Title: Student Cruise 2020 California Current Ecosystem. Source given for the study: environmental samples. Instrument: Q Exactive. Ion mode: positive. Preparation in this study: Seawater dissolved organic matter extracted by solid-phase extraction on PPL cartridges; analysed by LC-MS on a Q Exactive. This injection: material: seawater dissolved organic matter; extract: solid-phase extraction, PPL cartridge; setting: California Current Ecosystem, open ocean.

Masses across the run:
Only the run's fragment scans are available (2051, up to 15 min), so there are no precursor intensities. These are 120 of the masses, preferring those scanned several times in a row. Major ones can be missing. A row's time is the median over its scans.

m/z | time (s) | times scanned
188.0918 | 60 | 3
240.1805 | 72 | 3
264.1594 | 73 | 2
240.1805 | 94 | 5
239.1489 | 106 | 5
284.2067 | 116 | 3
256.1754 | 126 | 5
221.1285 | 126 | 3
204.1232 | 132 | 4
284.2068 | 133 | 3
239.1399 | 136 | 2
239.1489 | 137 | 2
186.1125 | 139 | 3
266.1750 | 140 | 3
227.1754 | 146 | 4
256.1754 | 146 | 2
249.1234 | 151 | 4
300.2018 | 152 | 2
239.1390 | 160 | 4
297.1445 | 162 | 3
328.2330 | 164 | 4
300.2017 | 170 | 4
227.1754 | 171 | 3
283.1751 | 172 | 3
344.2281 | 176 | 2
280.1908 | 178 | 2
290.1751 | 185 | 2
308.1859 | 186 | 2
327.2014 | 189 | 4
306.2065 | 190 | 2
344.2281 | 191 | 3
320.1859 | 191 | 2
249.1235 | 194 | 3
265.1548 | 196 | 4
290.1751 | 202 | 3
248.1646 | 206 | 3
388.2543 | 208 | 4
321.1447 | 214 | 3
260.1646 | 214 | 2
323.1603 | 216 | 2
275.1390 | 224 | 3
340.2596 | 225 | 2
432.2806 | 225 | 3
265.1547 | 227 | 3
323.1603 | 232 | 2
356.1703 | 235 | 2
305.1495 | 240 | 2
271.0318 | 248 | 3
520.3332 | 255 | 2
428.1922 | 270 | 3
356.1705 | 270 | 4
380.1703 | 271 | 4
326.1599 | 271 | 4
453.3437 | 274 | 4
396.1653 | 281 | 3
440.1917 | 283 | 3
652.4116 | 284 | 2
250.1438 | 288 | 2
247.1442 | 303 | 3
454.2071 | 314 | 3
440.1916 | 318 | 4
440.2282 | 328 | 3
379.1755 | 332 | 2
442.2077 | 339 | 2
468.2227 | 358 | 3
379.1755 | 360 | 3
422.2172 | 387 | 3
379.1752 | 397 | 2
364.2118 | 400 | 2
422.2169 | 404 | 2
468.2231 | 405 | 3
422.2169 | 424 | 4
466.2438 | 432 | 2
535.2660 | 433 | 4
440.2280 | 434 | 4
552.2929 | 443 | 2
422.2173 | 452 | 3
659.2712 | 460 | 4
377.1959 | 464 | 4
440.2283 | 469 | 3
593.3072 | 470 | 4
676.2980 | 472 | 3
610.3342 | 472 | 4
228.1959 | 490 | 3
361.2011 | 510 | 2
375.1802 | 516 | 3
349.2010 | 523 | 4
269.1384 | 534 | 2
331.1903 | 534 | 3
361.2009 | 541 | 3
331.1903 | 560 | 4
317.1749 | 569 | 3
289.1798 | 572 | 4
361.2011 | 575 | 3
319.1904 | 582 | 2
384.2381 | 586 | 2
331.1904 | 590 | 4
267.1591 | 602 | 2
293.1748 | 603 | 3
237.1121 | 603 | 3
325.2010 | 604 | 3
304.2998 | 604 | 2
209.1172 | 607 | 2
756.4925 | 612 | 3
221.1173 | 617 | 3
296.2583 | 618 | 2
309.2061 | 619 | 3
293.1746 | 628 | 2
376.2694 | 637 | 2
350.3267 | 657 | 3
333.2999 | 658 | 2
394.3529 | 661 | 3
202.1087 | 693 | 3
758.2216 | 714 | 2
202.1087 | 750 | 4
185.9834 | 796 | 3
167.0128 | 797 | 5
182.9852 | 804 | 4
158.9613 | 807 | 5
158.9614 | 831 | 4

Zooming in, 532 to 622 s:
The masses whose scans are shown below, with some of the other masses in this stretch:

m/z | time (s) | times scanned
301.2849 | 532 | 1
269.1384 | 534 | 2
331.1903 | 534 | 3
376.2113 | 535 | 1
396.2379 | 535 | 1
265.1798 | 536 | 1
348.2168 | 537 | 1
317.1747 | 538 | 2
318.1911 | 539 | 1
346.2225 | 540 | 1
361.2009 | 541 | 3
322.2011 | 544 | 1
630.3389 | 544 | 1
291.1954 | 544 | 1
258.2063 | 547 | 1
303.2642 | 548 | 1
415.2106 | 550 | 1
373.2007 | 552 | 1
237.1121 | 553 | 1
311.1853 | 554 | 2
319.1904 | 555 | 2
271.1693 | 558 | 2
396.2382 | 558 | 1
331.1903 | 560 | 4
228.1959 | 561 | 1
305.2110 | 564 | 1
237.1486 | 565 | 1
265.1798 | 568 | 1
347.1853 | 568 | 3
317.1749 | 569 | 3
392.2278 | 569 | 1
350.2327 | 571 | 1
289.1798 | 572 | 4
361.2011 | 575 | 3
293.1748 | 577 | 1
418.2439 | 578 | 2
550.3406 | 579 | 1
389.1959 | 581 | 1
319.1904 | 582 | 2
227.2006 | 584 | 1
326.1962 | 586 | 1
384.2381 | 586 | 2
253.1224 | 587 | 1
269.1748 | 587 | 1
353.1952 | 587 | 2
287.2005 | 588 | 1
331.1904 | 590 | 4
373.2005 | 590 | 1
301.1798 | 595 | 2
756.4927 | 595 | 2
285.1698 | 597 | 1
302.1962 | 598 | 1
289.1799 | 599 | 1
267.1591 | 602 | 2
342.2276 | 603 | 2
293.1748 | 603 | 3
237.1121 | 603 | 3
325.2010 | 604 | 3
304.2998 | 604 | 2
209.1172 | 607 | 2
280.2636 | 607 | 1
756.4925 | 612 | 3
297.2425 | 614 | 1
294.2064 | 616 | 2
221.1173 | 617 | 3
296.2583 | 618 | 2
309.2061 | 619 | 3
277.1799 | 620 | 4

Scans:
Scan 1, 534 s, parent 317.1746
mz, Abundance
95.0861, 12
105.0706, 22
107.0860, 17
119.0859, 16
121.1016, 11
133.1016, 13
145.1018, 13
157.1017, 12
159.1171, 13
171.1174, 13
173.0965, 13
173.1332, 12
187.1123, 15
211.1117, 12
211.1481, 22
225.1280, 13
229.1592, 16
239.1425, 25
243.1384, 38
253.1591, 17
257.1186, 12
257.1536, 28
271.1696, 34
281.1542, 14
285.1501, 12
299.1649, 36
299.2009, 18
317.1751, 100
The ion is C19H25O4+.
Fragment ions:
95.0861: C7H11+
105.0706: C8H9+
107.0860: C8H11+
119.0859: C9H11+
121.1016: C9H13+
157.1017: C12H13+
159.1171: C12H15+
171.1174: C13H15+
173.0965: C12H13O+
173.1332: C13H17+
187.1123: C13H15O+
211.1117: C15H15O+
211.1481: C16H19+
225.1280: C16H17O+
229.1592: C16H21O+
243.1384: C16H19O2+
253.1591: C18H21O+
257.1186: C16H17O3+
257.1536: C17H21O2+
271.1696: C18H23O2+
281.1542: C19H21O2+
285.1501: C18H21O3+
299.1649: C19H23O3+
317.1751: C19H25O4+ (precursor)

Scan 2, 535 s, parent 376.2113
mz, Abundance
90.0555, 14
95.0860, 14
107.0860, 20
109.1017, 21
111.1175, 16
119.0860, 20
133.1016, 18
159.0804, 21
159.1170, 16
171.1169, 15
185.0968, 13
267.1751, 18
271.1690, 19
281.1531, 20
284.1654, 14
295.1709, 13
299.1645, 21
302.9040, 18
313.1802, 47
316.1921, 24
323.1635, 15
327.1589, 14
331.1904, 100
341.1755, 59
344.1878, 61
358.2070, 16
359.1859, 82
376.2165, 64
Precursor loses NH3 to 359.1859, H2O + NH3 to 341.1755, CH3NO to 331.1904, C2H4O2 to 316.1921. Formula candidates: C21H30NO5+, score 0.88. Under C21H30NO5+: assigned product ions: 359.1859 C21H27O5+, 344.1878 C20H26NO4+, 341.1755 C21H25O4+, 331.1904 C20H27O4+, 316.1921 C19H26NO3+, 313.1802 C20H25O3+, 299.1645 C19H23O3+, 295.1709 C20H23O2+, 284.1654 C18H22NO2+, 267.1751 C19H23O+, 185.0968 C13H13O+, 171.1169 C13H15+, 159.1170 C12H15+, 159.0804 C11H11O+, 119.0860 C9H11+, 111.1175 C8H15+, 109.1017 C8H13+, 107.0860 C8H11+, 95.0860 C7H11+. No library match.

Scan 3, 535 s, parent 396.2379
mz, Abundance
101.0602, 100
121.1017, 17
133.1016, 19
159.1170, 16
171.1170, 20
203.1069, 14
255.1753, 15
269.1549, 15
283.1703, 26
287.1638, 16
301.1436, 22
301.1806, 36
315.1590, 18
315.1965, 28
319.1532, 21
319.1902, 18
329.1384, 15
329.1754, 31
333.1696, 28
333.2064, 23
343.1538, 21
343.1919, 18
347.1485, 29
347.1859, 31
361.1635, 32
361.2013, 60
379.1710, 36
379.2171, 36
Likely formula C21H30O6 ([M+NH4]+, ion C21H34NO6+).
Fragment ions:
101.0602: C5H9O2+
121.1017: C9H13+
159.1170: C12H15+
171.1170: C13H15+
203.1069: C13H15O2+
255.1753: C18H23O+
269.1549: C18H21O2+
283.1703: C19H23O2+
301.1436: C18H21O4+
301.1806: C19H25O3+
315.1965: C20H27O3+
329.1754: C20H25O4+
333.2064: C20H29O4+
343.1919: C21H27O4+
347.1859: C20H27O5+
361.2013: C21H29O5+

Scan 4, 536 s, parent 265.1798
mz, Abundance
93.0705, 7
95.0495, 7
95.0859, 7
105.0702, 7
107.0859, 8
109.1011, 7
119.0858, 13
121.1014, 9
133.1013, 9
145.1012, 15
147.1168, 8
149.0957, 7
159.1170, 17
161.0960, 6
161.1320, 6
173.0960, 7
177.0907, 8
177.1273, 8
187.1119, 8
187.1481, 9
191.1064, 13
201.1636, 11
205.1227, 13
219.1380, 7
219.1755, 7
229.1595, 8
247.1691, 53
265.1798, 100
Likely formula C16H24O3 ([M+H]+, ion C16H25O3+).
Fragment ions:
93.0705: C7H9+
95.0495: C6H7O+
95.0859: C7H11+
105.0702: C8H9+
107.0859: C8H11+
109.1011: C8H13+
119.0858: C9H11+
121.1014: C9H13+
147.1168: C11H15+
149.0957: C10H13O+
159.1170: C12H15+
161.0960: C11H13O+
177.0907: C11H13O2+
177.1273: C12H17O+
187.1119: C13H15O+
187.1481: C14H19+
191.1064: C12H15O2+
201.1636: C15H21+
205.1227: C13H17O2+
219.1380: C14H19O2+
219.1755: C15H23O+
229.1595: C16H21O+
247.1691: C16H23O2+
265.1798: C16H25O3+ (precursor)

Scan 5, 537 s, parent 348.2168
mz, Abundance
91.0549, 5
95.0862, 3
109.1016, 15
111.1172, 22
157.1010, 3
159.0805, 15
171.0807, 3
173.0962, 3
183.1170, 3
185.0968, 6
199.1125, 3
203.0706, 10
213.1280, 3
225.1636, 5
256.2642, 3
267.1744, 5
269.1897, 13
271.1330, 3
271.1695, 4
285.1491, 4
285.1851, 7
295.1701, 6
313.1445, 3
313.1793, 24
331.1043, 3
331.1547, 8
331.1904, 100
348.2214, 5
Likely formula C20H26O4 ([M+NH4]+, ion C20H30NO4+).

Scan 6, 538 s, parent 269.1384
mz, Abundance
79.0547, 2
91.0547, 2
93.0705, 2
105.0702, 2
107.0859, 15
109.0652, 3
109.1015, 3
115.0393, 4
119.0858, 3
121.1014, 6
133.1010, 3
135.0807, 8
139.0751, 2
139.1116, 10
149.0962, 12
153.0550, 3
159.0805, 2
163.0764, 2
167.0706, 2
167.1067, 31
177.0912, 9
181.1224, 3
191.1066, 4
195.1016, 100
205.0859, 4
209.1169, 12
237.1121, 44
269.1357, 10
Likely formula C14H20O5 ([M+H]+, ion C14H21O5+).
Fragment ions:
107.0859: C8H11+
121.1014: C9H13+
135.0807: C9H11O+
139.1116: C9H15O+
149.0962: C10H13O+
167.1067: C10H15O2+
177.0912: C11H13O2+
195.1016: C11H15O3+
209.1169: C12H17O3+
237.1121: C13H17O4+

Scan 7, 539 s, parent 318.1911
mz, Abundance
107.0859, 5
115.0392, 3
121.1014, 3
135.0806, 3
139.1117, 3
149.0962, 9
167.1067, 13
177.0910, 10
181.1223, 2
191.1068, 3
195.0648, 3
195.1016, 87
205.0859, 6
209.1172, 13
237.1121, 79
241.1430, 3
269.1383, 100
Likely formula C15H24O6 ([M+NH4]+, ion C15H28NO6+).
Fragment ions:
107.0859: C8H11+
149.0962: C10H13O+
167.1067: C10H15O2+
205.0859: C12H13O3+
209.1172: C12H17O3+
237.1121: C13H17O4+
269.1383: C14H21O5+

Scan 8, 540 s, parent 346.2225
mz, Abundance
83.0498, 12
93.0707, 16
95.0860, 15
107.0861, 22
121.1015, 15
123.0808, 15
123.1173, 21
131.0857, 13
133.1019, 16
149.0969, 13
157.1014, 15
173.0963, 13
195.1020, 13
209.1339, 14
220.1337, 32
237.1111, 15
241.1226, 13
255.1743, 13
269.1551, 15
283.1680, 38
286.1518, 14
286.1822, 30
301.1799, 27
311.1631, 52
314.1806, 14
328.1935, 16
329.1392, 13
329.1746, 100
The ion is C17H32NO6+. A better scan would help confirm this. Some main peaks are unassigned, so the spectrum may be mixed.

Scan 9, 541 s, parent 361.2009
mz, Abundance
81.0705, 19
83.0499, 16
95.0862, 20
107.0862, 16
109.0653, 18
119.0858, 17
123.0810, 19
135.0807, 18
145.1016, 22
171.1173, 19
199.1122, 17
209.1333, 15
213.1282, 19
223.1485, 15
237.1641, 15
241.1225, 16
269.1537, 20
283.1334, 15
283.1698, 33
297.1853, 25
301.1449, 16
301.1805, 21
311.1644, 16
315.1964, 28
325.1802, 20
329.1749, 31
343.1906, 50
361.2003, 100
The ion is C21H29O5+.
Fragment ions:
81.0705: C6H9+
83.0499: C5H7O+
95.0862: C7H11+
107.0862: C8H11+
109.0653: C7H9O+
119.0858: C9H11+
123.0810: C8H11O+
135.0807: C9H11O+
171.1173: C13H15+
199.1122: C14H15O+
209.1333: C16H17+
213.1282: C15H17O+
223.1485: C17H19+
237.1641: C18H21+
241.1225: C16H17O2+
269.1537: C18H21O2+
283.1334: C18H19O3+
283.1698: C19H23O2+
297.1853: C20H25O2+
301.1449: C18H21O4+
301.1805: C19H25O3+
311.1644: C20H23O3+
315.1964: C20H27O3+
325.1802: C21H25O3+
329.1749: C20H25O4+
343.1906: C21H27O4+
361.2003: C21H29O5+ (precursor)

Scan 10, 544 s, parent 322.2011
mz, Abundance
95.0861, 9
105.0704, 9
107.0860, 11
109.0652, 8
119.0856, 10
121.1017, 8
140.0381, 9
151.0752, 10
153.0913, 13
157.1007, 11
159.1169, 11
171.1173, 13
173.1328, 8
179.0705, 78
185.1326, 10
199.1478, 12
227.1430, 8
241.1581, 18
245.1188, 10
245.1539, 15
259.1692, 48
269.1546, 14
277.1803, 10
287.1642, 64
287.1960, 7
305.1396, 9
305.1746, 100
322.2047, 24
Likely formula C18H24O4 ([M+NH4]+, ion C18H28NO4+).
Fragment ions:
95.0861: C7H11+
105.0704: C8H9+
107.0860: C8H11+
109.0652: C7H9O+
119.0856: C9H11+
121.1017: C9H13+
151.0752: C9H11O2+
153.0913: C9H13O2+
159.1169: C12H15+
171.1173: C13H15+
173.1328: C13H17+
179.0705: C10H11O3+
185.1326: C14H17+
199.1478: C15H19+
227.1430: C16H19O+
245.1188: C15H17O3+
245.1539: C16H21O2+
259.1692: C17H23O2+
269.1546: C18H21O2+
277.1803: C17H25O3+
287.1642: C18H23O3+
322.2047: C18H28NO4+ (precursor)

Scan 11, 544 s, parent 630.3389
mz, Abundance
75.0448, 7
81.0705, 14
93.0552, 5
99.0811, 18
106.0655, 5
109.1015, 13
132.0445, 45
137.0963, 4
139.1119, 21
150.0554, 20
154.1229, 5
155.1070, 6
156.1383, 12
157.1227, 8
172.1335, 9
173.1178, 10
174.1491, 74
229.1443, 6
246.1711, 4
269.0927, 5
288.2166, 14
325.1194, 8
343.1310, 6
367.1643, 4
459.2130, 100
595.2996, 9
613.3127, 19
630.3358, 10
Formula candidates: C33H48N3O9+, score 0.78. Under C33H48N3O9+: fragments: 613.3127 C33H45N2O9+, 459.2130 C24H31N2O7+, 343.1310 C18H19N2O5+, 325.1194 C18H17N2O4+, 269.0927 C15H13N2O3+, 229.1443 C12H21O4+, 174.1491 C9H20NO2+, 173.1178 C9H17O3+, 172.1335 C9H18NO2+, 157.1227 C9H17O2+, 156.1383 C9H18NO+, 155.1070 C9H15O2+, 154.1229 C9H16NO+, 150.0554 C8H8NO2+, 139.1119 C9H15O+, 132.0445 C8H6NO+, 109.1015 C8H13+, 106.0655 C7H8N+, 99.0811 C6H11O+, 93.0552 C3H9O3+, 81.0705 C6H9+, 75.0448 C3H7O2+. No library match.

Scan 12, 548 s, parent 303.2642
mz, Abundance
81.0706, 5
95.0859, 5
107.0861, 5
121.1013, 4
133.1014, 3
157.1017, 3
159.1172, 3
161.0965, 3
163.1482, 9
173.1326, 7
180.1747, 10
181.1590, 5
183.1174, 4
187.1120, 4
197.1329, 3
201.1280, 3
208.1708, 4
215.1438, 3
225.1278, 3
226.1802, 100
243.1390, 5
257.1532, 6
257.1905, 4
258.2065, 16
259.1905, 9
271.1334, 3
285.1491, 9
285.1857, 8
Best ion formula, uncertain: C16H35N2O3+.
Fragment ions:
81.0706: C6H9+
95.0859: C7H11+
107.0861: C8H11+
121.1013: C9H13+
163.1482: C12H19+
226.1802: C13H24NO2+
258.2065: C14H28NO3+

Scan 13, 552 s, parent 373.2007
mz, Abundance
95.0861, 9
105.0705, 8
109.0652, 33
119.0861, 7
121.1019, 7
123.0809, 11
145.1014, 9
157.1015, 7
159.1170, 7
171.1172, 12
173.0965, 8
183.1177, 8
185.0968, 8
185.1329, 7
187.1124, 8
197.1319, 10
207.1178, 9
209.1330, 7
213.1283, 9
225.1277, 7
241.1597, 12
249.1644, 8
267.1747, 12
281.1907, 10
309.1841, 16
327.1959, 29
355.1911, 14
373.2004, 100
Likely formula C22H28O5 ([M+H]+, ion C22H29O5+).
Fragment ions:
95.0861: C7H11+
105.0705: C8H9+
109.0652: C7H9O+
119.0861: C9H11+
121.1019: C9H13+
123.0809: C8H11O+
157.1015: C12H13+
159.1170: C12H15+
171.1172: C13H15+
173.0965: C12H13O+
183.1177: C14H15+
185.0968: C13H13O+
185.1329: C14H17+
187.1124: C13H15O+
207.1178: C16H15+
209.1330: C16H17+
213.1283: C15H17O+
225.1277: C16H17O+
241.1597: C17H21O+
249.1644: C19H21+
267.1747: C19H23O+
281.1907: C20H25O+
327.1959: C21H27O3+
355.1911: C22H27O4+
373.2004: C22H29O5+ (precursor)

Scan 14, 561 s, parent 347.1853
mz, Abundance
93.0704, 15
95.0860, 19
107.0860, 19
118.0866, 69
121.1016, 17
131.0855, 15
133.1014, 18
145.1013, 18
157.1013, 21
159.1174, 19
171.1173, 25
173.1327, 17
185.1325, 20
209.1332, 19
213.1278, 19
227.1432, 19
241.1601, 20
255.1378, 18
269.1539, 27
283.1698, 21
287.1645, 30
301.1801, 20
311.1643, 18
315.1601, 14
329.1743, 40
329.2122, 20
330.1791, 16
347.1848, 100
The ion is C20H27O5+.
Fragment ions:
93.0704: C7H9+
95.0860: C7H11+
107.0860: C8H11+
121.1016: C9H13+
131.0855: C10H11+
157.1013: C12H13+
159.1174: C12H15+
171.1173: C13H15+
173.1327: C13H17+
185.1325: C14H17+
209.1332: C16H17+
213.1278: C15H17O+
227.1432: C16H19O+
241.1601: C17H21O+
269.1539: C18H21O2+
283.1698: C19H23O2+
287.1645: C18H23O3+
301.1801: C19H25O3+
311.1643: C20H23O3+
315.1601: C19H23O4+
347.1848: C20H27O5+ (precursor)

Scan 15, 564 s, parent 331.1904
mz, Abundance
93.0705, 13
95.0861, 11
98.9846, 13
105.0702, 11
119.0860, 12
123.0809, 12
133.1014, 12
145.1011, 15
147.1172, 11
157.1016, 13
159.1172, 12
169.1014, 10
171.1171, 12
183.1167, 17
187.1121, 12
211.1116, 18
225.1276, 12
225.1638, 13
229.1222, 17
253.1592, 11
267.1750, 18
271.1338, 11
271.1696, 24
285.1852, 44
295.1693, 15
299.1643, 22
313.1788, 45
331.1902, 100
The ion is C20H27O4+.
Fragment ions:
93.0705: C7H9+
95.0861: C7H11+
105.0702: C8H9+
119.0860: C9H11+
123.0809: C8H11O+
147.1172: C11H15+
157.1016: C12H13+
159.1172: C12H15+
169.1014: C13H13+
171.1171: C13H15+
183.1167: C14H15+
187.1121: C13H15O+
211.1116: C15H15O+
225.1276: C16H17O+
225.1638: C17H21+
229.1222: C15H17O2+
253.1592: C18H21O+
267.1750: C19H23O+
271.1338: C17H19O3+
271.1696: C18H23O2+
285.1852: C19H25O2+
295.1693: C20H23O2+
299.1643: C19H23O3+
331.1902: C20H27O4+ (precursor)

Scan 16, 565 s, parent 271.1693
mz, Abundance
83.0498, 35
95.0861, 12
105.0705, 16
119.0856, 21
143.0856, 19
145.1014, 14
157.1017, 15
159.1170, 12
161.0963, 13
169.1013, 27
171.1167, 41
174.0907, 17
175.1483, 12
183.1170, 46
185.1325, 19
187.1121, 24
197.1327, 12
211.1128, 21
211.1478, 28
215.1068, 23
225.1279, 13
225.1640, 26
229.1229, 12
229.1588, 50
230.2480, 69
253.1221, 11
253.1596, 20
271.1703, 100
The ion is C18H23O2+.
Fragment ions:
83.0498: C5H7O+
95.0861: C7H11+
105.0705: C8H9+
119.0856: C9H11+
143.0856: C11H11+
157.1017: C12H13+
159.1170: C12H15+
161.0963: C11H13O+
169.1013: C13H13+
171.1167: C13H15+
175.1483: C13H19+
183.1170: C14H15+
185.1325: C14H17+
187.1121: C13H15O+
197.1327: C15H17+
211.1128: C15H15O+
215.1068: C14H15O2+
225.1279: C16H17O+
225.1640: C17H21+
229.1229: C15H17O2+
229.1588: C16H21O+
253.1596: C18H21O+
271.1703: C18H23O2+ (precursor)

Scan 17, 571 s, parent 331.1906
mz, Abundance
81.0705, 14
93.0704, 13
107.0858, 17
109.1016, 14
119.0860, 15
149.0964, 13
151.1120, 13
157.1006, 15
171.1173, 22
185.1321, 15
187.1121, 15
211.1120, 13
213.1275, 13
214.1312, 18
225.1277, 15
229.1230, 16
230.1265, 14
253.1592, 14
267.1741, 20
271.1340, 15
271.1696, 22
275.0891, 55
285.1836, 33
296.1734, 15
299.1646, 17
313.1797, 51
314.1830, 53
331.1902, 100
The ion is C20H27O4+.
Fragment ions:
81.0705: C6H9+
93.0704: C7H9+
107.0858: C8H11+
109.1016: C8H13+
119.0860: C9H11+
149.0964: C10H13O+
151.1120: C10H15O+
171.1173: C13H15+
185.1321: C14H17+
187.1121: C13H15O+
211.1120: C15H15O+
213.1275: C15H17O+
225.1277: C16H17O+
229.1230: C15H17O2+
253.1592: C18H21O+
271.1340: C17H19O3+
271.1696: C18H23O2+
299.1646: C19H23O3+
331.1902: C20H27O4+ (precursor)

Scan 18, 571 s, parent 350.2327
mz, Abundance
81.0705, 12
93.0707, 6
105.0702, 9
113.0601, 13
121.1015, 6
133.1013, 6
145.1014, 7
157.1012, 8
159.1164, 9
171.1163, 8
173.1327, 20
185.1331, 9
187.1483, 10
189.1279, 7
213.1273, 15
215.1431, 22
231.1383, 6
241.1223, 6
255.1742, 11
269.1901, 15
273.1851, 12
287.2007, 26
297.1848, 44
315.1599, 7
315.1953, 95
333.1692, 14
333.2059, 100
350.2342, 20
Likely formula C20H28O4 ([M+NH4]+, ion C20H32NO4+).

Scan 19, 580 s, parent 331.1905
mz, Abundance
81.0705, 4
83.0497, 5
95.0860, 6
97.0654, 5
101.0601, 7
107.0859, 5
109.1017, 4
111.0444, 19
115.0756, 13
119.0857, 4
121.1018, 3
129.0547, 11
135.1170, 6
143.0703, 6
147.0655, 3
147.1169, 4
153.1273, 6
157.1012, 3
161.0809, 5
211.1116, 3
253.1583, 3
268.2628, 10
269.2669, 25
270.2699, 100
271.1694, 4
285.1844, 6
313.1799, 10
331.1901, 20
The ion is C20H27O4+. Some main peaks are unassigned, so the spectrum may be mixed.

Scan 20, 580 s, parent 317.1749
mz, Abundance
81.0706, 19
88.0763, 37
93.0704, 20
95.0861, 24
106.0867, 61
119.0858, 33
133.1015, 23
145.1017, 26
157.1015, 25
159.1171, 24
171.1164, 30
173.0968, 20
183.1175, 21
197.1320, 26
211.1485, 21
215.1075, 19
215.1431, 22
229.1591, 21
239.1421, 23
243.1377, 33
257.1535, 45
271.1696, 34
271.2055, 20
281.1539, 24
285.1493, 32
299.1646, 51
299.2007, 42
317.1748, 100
The ion is C19H25O4+.
Fragment ions:
81.0706: C6H9+
93.0704: C7H9+
95.0861: C7H11+
119.0858: C9H11+
157.1015: C12H13+
159.1171: C12H15+
171.1164: C13H15+
173.0968: C12H13O+
183.1175: C14H15+
211.1485: C16H19+
215.1075: C14H15O2+
215.1431: C15H19O+
229.1591: C16H21O+
257.1535: C17H21O2+
271.1696: C18H23O2+
281.1539: C19H21O2+
285.1493: C18H21O3+
299.1646: C19H23O3+
317.1748: C19H25O4+ (precursor)

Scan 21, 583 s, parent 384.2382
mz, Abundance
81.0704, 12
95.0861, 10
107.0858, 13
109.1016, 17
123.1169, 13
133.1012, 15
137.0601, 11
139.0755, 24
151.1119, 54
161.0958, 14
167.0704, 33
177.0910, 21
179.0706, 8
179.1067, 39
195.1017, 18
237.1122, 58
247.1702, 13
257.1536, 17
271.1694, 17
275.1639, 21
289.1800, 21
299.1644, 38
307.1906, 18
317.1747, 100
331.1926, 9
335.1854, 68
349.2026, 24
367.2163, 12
Likely formula C20H30O6 ([M+NH4]+, ion C20H34NO6+).
Fragment ions:
81.0704: C6H9+
95.0861: C7H11+
107.0858: C8H11+
109.1016: C8H13+
123.1169: C9H15+
137.0601: C8H9O2+
139.0755: C8H11O2+
151.1119: C10H15O+
161.0958: C11H13O+
167.0704: C9H11O3+
177.0910: C11H13O2+
179.0706: C10H11O3+
179.1067: C11H15O2+
195.1017: C11H15O3+
237.1122: C13H17O4+
247.1702: C16H23O2+
257.1536: C17H21O2+
271.1694: C18H23O2+
289.1800: C18H25O3+
299.1644: C19H23O3+
307.1906: C18H27O4+
335.1854: C19H27O5+
349.2026: C20H29O5+

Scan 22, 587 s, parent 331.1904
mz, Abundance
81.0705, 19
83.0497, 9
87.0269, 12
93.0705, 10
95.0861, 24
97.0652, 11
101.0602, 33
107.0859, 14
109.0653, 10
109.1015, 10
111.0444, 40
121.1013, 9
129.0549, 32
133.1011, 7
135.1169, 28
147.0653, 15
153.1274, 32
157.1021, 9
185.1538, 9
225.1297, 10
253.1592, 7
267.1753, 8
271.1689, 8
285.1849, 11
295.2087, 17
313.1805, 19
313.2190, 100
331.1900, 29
The ion is C20H27O4+.
Fragment ions:
81.0705: C6H9+
83.0497: C5H7O+
93.0705: C7H9+
95.0861: C7H11+
97.0652: C6H9O+
101.0602: C5H9O2+
107.0859: C8H11+
109.0653: C7H9O+
109.1015: C8H13+
111.0444: C6H7O2+
121.1013: C9H13+
129.0549: C6H9O3+
135.1169: C10H15+
147.0653: C6H11O4+
153.1274: C10H17O+
157.1021: C12H13+
185.1538: C11H21O2+
253.1592: C18H21O+
267.1753: C19H23O+
285.1849: C19H25O2+
313.1805: C20H25O3+
331.1900: C20H27O4+ (precursor)

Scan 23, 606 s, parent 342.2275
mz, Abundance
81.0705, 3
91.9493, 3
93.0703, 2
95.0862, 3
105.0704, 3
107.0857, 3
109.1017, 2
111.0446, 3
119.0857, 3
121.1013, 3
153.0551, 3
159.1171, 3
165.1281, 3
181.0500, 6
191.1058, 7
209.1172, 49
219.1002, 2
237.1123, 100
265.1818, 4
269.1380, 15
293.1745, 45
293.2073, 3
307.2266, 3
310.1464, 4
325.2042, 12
Likely formula C18H28O5 ([M+NH4]+, ion C18H32NO5+).

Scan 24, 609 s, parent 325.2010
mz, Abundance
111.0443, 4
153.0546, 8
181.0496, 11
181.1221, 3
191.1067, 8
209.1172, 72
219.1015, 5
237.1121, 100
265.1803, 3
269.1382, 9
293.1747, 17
Comes out with scan 23, and together they fit one molecule, C18H28O5, as [M+NH4]+ there and [M+H]+ here. So this ion is probably C18H29O5+.
Fragment ions:
111.0443: C6H7O2+
153.0546: C8H9O3+
181.0496: C9H9O4+
191.1067: C12H15O2+
209.1172: C12H17O3+
237.1121: C13H17O4+

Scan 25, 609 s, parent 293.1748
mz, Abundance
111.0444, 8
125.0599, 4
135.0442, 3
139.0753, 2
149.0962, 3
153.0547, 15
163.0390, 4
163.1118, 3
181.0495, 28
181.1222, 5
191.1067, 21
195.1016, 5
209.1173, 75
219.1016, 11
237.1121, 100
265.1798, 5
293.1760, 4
Likely formula C17H24O4 ([M+H]+, ion C17H25O4+).
Fragment ions:
111.0444: C6H7O2+
153.0547: C8H9O3+
163.0390: C9H7O3+
181.0495: C9H9O4+
181.1222: C11H17O2+
191.1067: C12H15O2+
195.1016: C11H15O3+
209.1173: C12H17O3+
219.1016: C13H15O3+
237.1121: C13H17O4+
265.1798: C16H25O3+
293.1760: C17H25O4+ (precursor)

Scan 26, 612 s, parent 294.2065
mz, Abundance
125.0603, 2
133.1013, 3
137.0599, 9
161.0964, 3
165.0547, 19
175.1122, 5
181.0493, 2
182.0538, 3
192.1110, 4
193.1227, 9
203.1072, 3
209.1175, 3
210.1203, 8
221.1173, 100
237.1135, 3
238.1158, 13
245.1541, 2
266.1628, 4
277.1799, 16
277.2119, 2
Likely formula C17H24O3 ([M+NH4]+, ion C17H28NO3+).
Fragment ions:
137.0599: C8H9O2+
165.0547: C9H9O3+
175.1122: C12H15O+
193.1227: C12H17O2+
221.1173: C13H17O3+
277.1799: C17H25O3+

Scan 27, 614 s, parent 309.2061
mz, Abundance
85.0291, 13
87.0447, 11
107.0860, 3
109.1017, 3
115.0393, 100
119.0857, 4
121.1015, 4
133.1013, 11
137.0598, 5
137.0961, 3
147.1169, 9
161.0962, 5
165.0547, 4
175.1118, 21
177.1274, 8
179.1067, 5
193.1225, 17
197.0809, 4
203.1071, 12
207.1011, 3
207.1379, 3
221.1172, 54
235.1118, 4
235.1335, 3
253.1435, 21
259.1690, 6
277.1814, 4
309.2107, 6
Likely formula C18H28O4 ([M+H]+, ion C18H29O4+).
Fragment ions:
85.0291: C4H5O2+
87.0447: C4H7O2+
115.0393: C5H7O3+
119.0857: C9H11+
121.1015: C9H13+
137.0598: C8H9O2+
147.1169: C11H15+
161.0962: C11H13O+
165.0547: C9H9O3+
175.1118: C12H15O+
177.1274: C12H17O+
179.1067: C11H15O2+
193.1225: C12H17O2+
197.0809: C10H13O4+
221.1172: C13H17O3+
253.1435: C14H21O4+
277.1814: C17H25O3+
309.2107: C18H29O4+ (precursor)

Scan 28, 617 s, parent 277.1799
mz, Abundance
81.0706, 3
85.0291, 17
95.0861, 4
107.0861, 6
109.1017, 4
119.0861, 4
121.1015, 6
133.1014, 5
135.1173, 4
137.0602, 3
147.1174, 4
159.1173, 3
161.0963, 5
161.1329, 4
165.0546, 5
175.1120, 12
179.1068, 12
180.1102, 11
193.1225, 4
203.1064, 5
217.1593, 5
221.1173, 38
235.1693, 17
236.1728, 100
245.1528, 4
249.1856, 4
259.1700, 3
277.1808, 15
Elutes with scan 26, and the two masses fit one molecule, C17H24O3, as [M+NH4]+ there and [M+H]+ here. The ion is then C17H25O3+.

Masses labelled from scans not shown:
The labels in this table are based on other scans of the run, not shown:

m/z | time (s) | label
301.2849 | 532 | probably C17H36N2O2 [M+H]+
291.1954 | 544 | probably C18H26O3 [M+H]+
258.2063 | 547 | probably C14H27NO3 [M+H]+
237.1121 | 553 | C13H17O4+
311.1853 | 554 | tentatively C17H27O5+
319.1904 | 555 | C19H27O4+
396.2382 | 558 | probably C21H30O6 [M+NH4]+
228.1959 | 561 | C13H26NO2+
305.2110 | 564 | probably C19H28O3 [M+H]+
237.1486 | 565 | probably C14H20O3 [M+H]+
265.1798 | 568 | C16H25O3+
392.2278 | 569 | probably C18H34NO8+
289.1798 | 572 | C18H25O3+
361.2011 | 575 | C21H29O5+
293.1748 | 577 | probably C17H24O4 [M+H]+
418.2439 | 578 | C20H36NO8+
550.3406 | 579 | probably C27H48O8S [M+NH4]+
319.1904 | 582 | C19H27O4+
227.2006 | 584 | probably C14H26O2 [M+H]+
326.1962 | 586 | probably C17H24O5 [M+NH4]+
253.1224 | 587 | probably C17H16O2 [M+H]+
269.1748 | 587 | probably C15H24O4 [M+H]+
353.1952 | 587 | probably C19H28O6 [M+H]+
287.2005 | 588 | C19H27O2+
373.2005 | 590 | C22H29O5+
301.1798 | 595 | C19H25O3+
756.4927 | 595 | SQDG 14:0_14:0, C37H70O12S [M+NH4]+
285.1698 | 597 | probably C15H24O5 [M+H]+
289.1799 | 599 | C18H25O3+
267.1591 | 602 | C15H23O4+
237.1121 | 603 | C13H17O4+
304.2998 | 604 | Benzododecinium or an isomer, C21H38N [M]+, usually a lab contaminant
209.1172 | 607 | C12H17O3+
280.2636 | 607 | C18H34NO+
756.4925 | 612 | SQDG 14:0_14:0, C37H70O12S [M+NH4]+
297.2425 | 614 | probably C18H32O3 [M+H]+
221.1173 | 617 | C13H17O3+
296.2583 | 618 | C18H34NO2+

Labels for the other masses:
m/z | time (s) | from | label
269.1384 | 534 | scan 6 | probably C14H20O5 [M+H]+
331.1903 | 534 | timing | probably [M+H]+ of the molecule that gives 348.2168 (C20H26O4)
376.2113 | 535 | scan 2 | unknown
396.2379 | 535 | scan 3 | probably C21H30O6 [M+NH4]+
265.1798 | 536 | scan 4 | probably C16H24O3 [M+H]+
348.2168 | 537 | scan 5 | probably C20H26O4 [M+NH4]+
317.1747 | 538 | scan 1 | C19H25O4+
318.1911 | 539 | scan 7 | probably C15H24O6 [M+NH4]+
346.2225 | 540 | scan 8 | probably C17H32NO6+ (the spectrum may be mixed)
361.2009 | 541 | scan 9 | C21H29O5+
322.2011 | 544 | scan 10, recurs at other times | probably C18H24O4 [M+NH4]+ (perhaps background, or a peak's tail)
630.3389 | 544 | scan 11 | unknown
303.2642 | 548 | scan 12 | tentatively C16H35N2O3+
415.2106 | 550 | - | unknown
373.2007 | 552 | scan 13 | probably C22H28O5 [M+H]+
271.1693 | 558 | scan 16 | C18H23O2+
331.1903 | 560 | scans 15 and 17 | C20H27O4+
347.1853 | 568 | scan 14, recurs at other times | C20H27O5+ (perhaps background, or a peak's tail)
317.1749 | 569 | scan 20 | C19H25O4+
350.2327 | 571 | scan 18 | probably C20H28O4 [M+NH4]+
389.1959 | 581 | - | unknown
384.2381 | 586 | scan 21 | probably C20H30O6 [M+NH4]+
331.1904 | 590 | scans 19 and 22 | probably C20H27O4+ (the spectrum may be mixed)
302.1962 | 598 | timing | probably [M+NH4]+ of the molecule that gives 285.1698 (C15H24O5)
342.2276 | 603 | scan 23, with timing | probably [M+NH4]+ of the molecule that gives 325.2010 (C18H28O5)
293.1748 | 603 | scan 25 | probably C17H24O4 [M+H]+
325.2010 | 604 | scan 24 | probably C18H28O5 [M+H]+
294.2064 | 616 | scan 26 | probably C17H24O3 [M+NH4]+
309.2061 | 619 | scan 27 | probably C18H28O4 [M+H]+
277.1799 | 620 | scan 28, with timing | probably [M+H]+ of the molecule that gives 294.2064 (C17H24O3)

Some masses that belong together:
- At 537 s, 2 masses probably come from one molecule, C20H26O4: 348.2168 [M+NH4]+ and 331.1903 [M+H]+.
- At 597 s, 2 masses probably come from one molecule, C15H24O5: 285.1698 [M+H]+ and 302.1962 [M+NH4]+.
- At 604 s, 2 masses probably come from one molecule, C18H28O5: 325.2010 [M+H]+ and 342.2276 [M+NH4]+.
- At 616 s, 2 masses probably come from one molecule, C17H24O3: 294.2064 [M+NH4]+ and 277.1799 [M+H]+.